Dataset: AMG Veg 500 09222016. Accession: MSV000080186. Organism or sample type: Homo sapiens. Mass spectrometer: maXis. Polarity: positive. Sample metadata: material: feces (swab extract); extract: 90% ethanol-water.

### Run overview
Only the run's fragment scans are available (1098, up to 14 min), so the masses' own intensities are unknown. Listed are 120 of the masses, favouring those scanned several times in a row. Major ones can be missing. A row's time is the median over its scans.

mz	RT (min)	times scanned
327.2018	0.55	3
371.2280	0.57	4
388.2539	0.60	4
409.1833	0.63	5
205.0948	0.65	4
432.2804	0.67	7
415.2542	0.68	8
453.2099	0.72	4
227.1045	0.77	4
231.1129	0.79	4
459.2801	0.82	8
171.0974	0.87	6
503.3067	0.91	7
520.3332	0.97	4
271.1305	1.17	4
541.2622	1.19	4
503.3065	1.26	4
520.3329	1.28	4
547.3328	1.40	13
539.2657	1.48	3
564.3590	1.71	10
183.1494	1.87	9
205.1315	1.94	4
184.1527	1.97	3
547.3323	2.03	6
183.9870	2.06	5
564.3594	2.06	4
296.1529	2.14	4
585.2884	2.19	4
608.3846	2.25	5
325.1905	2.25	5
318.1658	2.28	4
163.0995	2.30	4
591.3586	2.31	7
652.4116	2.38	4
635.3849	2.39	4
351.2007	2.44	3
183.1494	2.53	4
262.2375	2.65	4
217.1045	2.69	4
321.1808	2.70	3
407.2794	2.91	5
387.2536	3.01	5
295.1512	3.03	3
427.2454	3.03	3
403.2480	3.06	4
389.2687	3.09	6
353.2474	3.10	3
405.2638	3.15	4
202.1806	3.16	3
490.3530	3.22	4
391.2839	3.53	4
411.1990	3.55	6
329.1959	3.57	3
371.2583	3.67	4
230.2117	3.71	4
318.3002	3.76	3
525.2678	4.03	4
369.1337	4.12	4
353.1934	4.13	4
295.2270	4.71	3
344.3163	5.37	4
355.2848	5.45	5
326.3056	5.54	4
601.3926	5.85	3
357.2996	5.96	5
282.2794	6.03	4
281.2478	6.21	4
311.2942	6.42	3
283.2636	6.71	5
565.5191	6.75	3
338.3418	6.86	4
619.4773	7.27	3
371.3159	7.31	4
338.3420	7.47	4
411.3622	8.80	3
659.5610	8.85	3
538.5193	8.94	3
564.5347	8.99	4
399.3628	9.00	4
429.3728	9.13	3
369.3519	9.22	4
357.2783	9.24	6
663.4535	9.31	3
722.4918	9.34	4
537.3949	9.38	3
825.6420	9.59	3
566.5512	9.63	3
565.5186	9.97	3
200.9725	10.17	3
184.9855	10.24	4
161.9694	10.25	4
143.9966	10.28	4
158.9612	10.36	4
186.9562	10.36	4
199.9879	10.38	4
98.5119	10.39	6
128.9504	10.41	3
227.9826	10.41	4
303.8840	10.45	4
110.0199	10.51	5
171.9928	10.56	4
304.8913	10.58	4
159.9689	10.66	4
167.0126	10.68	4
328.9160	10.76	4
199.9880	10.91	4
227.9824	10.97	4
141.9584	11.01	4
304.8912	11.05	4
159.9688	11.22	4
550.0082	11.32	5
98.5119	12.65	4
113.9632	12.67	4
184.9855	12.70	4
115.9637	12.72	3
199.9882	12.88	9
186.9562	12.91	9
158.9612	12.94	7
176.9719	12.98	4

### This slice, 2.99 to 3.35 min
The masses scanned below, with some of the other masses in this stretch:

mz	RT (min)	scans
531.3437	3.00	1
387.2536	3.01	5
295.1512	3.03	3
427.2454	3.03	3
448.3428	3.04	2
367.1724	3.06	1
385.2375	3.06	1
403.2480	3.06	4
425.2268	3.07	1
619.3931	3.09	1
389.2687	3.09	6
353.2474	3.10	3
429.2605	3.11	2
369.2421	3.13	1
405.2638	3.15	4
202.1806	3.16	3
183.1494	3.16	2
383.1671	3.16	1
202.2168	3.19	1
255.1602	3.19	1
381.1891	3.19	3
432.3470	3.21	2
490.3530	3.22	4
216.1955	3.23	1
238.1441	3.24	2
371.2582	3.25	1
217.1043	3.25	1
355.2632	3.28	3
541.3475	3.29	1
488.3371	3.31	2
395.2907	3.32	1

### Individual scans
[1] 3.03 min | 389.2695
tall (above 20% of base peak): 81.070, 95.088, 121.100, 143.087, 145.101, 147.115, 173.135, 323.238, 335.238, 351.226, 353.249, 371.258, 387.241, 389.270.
The ion is C24H37O4+. May be an in-source fragment.

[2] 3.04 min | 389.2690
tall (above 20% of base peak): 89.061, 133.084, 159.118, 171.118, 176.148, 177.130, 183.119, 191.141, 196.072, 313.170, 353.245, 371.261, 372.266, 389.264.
No annotation.

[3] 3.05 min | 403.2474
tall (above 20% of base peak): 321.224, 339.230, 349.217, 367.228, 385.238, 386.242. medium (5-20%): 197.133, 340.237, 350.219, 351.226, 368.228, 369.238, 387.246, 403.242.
The ion is C24H35O5+. This scan alone may not settle the call. (p = 0.97).
Fragment ions:
- 339.230 = C23H31O2+ (loss of CH2O2 + H2O)
- 349.217 = C24H29O2+ (loss of 3 H2O)
- 367.228 = C24H31O3+ (loss of 2 H2O)
- 385.238 = C24H33O4+ (loss of H2O)
Ranked candidates for C24H34O5 [M+H]+:
- Gamabufotalin, CC12CCC(O)CC1CCC1C2C(O)CC2(C)C(c3ccc(=O)oc3)CCC12O: 25%
- Bufogenin B, CC12CCC(O)CC1CCC1C2CCC2(C)C(c3ccc(=O)oc3)C(O)CC12O: 6%
- 3,12,15-Trioxo-5beta-cholan-24-oic Acid, CC(CCC(=O)O)C1CC(=O)C2C3CCC4CC(=O)CCC4(C)C3CC(=O)C12C: 6%
- not listed: 63%

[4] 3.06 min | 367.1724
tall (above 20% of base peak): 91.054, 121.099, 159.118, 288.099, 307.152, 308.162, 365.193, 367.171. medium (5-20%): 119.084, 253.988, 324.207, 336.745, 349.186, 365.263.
Ion formula probably C17H28NaO7+.

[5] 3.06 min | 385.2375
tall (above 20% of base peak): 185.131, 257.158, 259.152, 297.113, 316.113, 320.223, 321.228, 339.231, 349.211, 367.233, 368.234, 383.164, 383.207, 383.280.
Ion formula probably C24H33O4+. Some main peaks are unassigned, so the spectrum may be mixed.

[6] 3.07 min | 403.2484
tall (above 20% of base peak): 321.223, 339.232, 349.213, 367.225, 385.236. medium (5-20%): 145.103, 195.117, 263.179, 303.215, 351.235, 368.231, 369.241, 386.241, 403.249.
The ion is C24H35O5+. This scan alone may not settle the call.

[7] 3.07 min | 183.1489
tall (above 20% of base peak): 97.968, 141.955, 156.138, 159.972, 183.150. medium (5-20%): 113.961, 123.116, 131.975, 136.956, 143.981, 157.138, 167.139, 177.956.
C10H19N2O+; most likely C10H18N2O as [M+H]+. No structure assigned. (p = 0.89).
Fragment ions:
- 123.116 = C9H15+ (loss of CH4N2O)
- 156.138 = C9H18NO+ (loss of HCN)
- 183.150 = precursor

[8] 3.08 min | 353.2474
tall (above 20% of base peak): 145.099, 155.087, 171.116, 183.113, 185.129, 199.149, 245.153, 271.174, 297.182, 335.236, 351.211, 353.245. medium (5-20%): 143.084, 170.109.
Neutral losses: H2O to 335.236.

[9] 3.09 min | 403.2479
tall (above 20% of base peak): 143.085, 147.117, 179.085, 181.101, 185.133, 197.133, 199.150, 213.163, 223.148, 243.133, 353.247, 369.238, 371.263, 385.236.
The ion is C24H35O5+.

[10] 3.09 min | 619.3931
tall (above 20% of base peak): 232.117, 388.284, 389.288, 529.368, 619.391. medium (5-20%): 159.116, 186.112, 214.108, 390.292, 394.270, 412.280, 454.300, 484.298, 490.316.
Small ions: 159.116 C12H15+.

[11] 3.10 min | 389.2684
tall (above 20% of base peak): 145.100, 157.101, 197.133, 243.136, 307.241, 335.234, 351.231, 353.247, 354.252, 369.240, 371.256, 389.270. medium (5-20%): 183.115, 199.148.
The ion is C24H37O4+. May be an in-source fragment.

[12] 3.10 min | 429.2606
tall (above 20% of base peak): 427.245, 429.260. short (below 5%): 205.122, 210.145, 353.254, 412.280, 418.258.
Ion formula probably C24H38NaO5+.

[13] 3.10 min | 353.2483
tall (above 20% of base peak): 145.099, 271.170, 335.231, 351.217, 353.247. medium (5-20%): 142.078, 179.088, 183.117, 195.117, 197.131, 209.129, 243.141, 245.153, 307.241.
The ion is C24H33O2+.

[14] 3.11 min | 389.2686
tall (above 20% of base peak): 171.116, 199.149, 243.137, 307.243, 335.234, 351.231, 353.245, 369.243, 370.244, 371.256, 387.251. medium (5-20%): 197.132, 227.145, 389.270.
The ion is C24H37O4+. May be an in-source fragment.

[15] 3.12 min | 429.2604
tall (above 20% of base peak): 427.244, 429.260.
Ion formula probably C24H38NaO5+.

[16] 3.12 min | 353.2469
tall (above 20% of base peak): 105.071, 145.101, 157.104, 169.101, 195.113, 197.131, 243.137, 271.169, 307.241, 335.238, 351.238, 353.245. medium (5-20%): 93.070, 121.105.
The ion is C24H33O2+.

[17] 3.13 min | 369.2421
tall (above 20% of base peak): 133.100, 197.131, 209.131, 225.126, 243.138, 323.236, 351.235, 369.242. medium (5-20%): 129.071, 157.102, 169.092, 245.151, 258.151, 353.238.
The ion is C24H33O3+.

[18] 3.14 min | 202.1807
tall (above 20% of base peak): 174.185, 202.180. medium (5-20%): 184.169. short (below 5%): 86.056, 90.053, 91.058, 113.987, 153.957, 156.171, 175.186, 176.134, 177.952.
C11H24NO2+; most likely C11H23NO2 as [M+H]+. No structure assigned. This scan alone may not settle the call. (p = 0.82).
Fragment ions:
- 174.185 = C10H24NO+ (loss of CO)
- 184.169 = C11H22NO+ (loss of H2O)
- 202.180 = precursor

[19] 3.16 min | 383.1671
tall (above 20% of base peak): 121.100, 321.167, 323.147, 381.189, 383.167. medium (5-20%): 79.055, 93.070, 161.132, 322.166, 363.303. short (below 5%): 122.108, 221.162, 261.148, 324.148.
C17H28NaO8+; most likely C17H28O8 as [M+Na]+. No structure assigned. (p = 0.95). Class: Carboxylic acids and derivatives.
Fragment ions:
- 79.055 = C6H7+
- 93.070 = C7H9+
- 121.100 = C9H13+
- 161.132 = C12H17+
- 261.148 = C16H21O3+
- 321.167 = C16H26NaO5+ (loss of CH2O3)
- 323.147 = C15H24NaO6+ (loss of C2H4O2)
- 383.167 = precursor
Ranked candidates for C17H28O8 [M+Na]+:
- 4,6,8-triacetyloxynonan-2-yl acetate, CC(=O)OC(C)CC(CC(CC(C)OC(C)=O)OC(C)=O)OC(C)=O: 25%
- [5-acetyloxy-3,3-bis(2-acetyloxyethyl)pentyl] acetate, CC(=O)OCCC(CCOC(C)=O)(CCOC(C)=O)CCOC(C)=O: 23%
- [(2R,3R,4R,5S)-3,4,5-triacetyloxynonan-2-yl] acetate, CCCCC(OC(C)=O)C(OC(C)=O)C(OC(C)=O)C(C)OC(C)=O: 8%
- not listed: 44%

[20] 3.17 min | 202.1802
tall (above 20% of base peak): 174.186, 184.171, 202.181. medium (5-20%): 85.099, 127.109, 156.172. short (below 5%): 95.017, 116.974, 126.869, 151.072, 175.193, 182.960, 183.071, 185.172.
C11H24NO2+; most likely C11H23NO2 as [M+H]+. No structure assigned. This scan alone may not settle the call. (p = 0.82).
Fragment ions:
- 174.186 = C10H24NO+ (loss of CO)
- 202.181 = precursor

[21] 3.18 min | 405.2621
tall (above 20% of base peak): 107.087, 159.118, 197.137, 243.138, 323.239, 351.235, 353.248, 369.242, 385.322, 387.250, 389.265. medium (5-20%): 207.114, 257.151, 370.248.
Ion formula probably C24H37O5+.

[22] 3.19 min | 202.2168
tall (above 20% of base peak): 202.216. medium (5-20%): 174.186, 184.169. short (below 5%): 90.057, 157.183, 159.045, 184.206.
Ion formula probably C12H28NO+. This spectrum alone may not be enough to confirm it.

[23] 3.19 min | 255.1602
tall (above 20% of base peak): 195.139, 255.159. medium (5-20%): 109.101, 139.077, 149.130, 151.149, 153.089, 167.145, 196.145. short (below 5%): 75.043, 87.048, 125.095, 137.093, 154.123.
Ion formula probably C14H23O4+. This scan alone may not settle the call.

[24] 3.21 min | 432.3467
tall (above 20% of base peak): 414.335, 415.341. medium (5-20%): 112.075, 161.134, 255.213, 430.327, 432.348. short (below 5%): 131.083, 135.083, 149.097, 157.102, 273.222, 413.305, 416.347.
C27H46NO3+; most likely C27H45NO3 as [M+H]+. No structure assigned. (p = 0.89). Class: Steroids and steroid derivatives. This scan alone may not settle the call.
Fragment ions:
- 112.075 = C6H10NO+
- 273.222 = C19H29O+
- 414.335 = C27H44NO2+ (loss of H2O)
- 432.348 = precursor
Ranked candidates for C27H45NO3 [M+H]+:
- CC1CNC2C(C)C3C(CC4C5CCC6CC(O)CCC6(C)C5CCC43C)OC2(O)C1: 9%
- CC1CNC2(CC1O)OC1CC3C4CCC5CC(O)CCC5(C)C4CCC3(C)C1C2C: 5%
- Peimine, CC1CCC2N(C1)CC1C3CC4C(CC(O)C5CC(O)CCC54C)C3CCC1C2(C)O: 3%
- not listed: 83%

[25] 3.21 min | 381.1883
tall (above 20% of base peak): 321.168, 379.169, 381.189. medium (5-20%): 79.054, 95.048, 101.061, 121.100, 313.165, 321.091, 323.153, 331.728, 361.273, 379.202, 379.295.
Ion formula probably C18H30NaO7+.

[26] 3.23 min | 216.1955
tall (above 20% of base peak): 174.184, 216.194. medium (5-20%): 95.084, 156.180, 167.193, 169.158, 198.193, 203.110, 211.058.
C12H26NO2+; most likely C12H25NO2 as [M+H]+. No structure assigned. This scan alone may not settle the call. (p = 0.80).
Fragment ions:
- 169.158 = C11H21O+ (loss of CH5NO)
- 174.184 = C10H24NO+ (loss of C2H2O)
- 216.194 = precursor

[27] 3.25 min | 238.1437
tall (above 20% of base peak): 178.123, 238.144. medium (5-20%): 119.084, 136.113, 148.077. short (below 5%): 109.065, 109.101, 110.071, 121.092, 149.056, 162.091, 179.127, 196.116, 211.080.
C13H20NO3+; most likely C13H19NO3 as [M+H]+. No structure assigned. This scan alone may not settle the call. (p = 0.83).
Fragment ions:
- 109.065 = C7H9O+
- 136.113 = C9H14N+
- 178.123 = C11H16NO+ (loss of C2H4O2)
- 238.144 = precursor

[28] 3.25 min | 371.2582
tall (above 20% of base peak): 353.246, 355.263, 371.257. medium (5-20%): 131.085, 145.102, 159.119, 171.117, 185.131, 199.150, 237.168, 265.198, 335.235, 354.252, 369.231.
The ion is C24H35O3+.

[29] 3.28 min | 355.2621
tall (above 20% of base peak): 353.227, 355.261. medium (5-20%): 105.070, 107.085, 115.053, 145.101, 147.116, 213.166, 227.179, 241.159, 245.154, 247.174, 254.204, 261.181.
Ion formula probably C24H35O2+.

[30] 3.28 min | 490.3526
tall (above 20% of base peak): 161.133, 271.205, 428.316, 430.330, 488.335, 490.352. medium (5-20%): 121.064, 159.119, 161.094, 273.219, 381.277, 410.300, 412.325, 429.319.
C29H48NO5+; most likely C29H47NO5 as [M+H]+. No structure assigned. (p = 0.89). Class: Steroids and steroid derivatives.
Fragment ions:
- 121.064 = C8H9O+
- 161.133 = C12H17+
- 271.205 = C19H27O+
- 381.277 = C26H37O2+
- 410.300 = C24H42O5+•
- 428.316 = C27H42NO3+ (loss of C2H6O2)
- 430.330 = C27H44NO3+ (loss of C2H4O2)
- 490.352 = precursor

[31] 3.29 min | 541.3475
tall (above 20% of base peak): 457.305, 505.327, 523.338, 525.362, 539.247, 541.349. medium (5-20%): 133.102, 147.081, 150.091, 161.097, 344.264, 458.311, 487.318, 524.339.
Neutral losses: H2O to 523.338, 2 H2O to 505.327. Small ions: 150.091 C9H12NO+, 133.102 C10H13+.

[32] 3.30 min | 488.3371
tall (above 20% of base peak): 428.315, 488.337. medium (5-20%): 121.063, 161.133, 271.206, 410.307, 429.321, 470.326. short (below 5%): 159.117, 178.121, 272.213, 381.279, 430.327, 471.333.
C29H46NO5+; most likely C29H45NO5 as [M+H]+. No structure assigned. (p = 0.95). Class: Steroids and steroid derivatives.
Fragment ions:
- 159.117 = C12H15+
- 161.133 = C12H17+
- 271.206 = C19H27O+
- 381.279 = C26H37O2+
- 428.315 = C27H42NO3+ (loss of C2H4O2)
- 470.326 = C29H44NO4+ (loss of H2O)
- 488.337 = precursor

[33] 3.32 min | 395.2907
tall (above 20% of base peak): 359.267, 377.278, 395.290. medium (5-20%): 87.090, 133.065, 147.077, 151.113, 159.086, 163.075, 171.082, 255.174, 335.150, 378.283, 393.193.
C22H39N2O4+; most likely C22H38N2O4 as [M+H]+. No structure assigned. (p = 0.77).
Fragment ions:
- 133.065 = C9H9O+
- 151.113 = C10H15O+
- 163.075 = C10H11O2+
- 359.267 = C22H35N2O2+ (loss of 2 H2O)
- 377.278 = C22H37N2O3+ (loss of H2O)
- 395.290 = precursor

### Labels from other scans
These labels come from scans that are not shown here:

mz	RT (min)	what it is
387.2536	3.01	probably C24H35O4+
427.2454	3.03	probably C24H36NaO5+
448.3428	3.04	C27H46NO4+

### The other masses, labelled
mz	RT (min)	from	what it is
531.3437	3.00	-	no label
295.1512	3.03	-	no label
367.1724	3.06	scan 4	tentatively C17H28NaO7+
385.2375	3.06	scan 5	tentatively C24H33O4+ (the spectrum may be mixed)
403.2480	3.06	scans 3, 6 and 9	probably C24H35O5+
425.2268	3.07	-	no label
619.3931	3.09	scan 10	no label
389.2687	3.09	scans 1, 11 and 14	probably C24H37O4+
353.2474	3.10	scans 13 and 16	probably C24H33O2+
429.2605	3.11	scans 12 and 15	tentatively C24H38NaO5+
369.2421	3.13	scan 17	probably C24H33O3+
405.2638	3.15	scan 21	tentatively C24H37O5+
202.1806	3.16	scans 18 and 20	probably C11H23NO2 [M+H]+
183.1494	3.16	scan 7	probably C10H18N2O [M+H]+
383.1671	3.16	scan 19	probably C17H28O8 [M+Na]+
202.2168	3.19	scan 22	tentatively C12H28NO+
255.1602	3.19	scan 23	tentatively C14H23O4+
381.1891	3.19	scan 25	tentatively C18H30NaO7+
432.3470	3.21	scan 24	probably C27H45NO3 [M+H]+
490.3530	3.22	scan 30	probably C29H47NO5 [M+H]+
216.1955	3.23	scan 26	probably C12H25NO2 [M+H]+
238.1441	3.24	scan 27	probably C13H19NO3 [M+H]+
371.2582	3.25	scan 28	probably C24H35O3+
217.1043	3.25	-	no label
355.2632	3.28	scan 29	tentatively C24H35O2+
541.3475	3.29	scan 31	no label
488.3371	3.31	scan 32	probably C29H45NO5 [M+H]+
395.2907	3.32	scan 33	probably C22H38N2O4 [M+H]+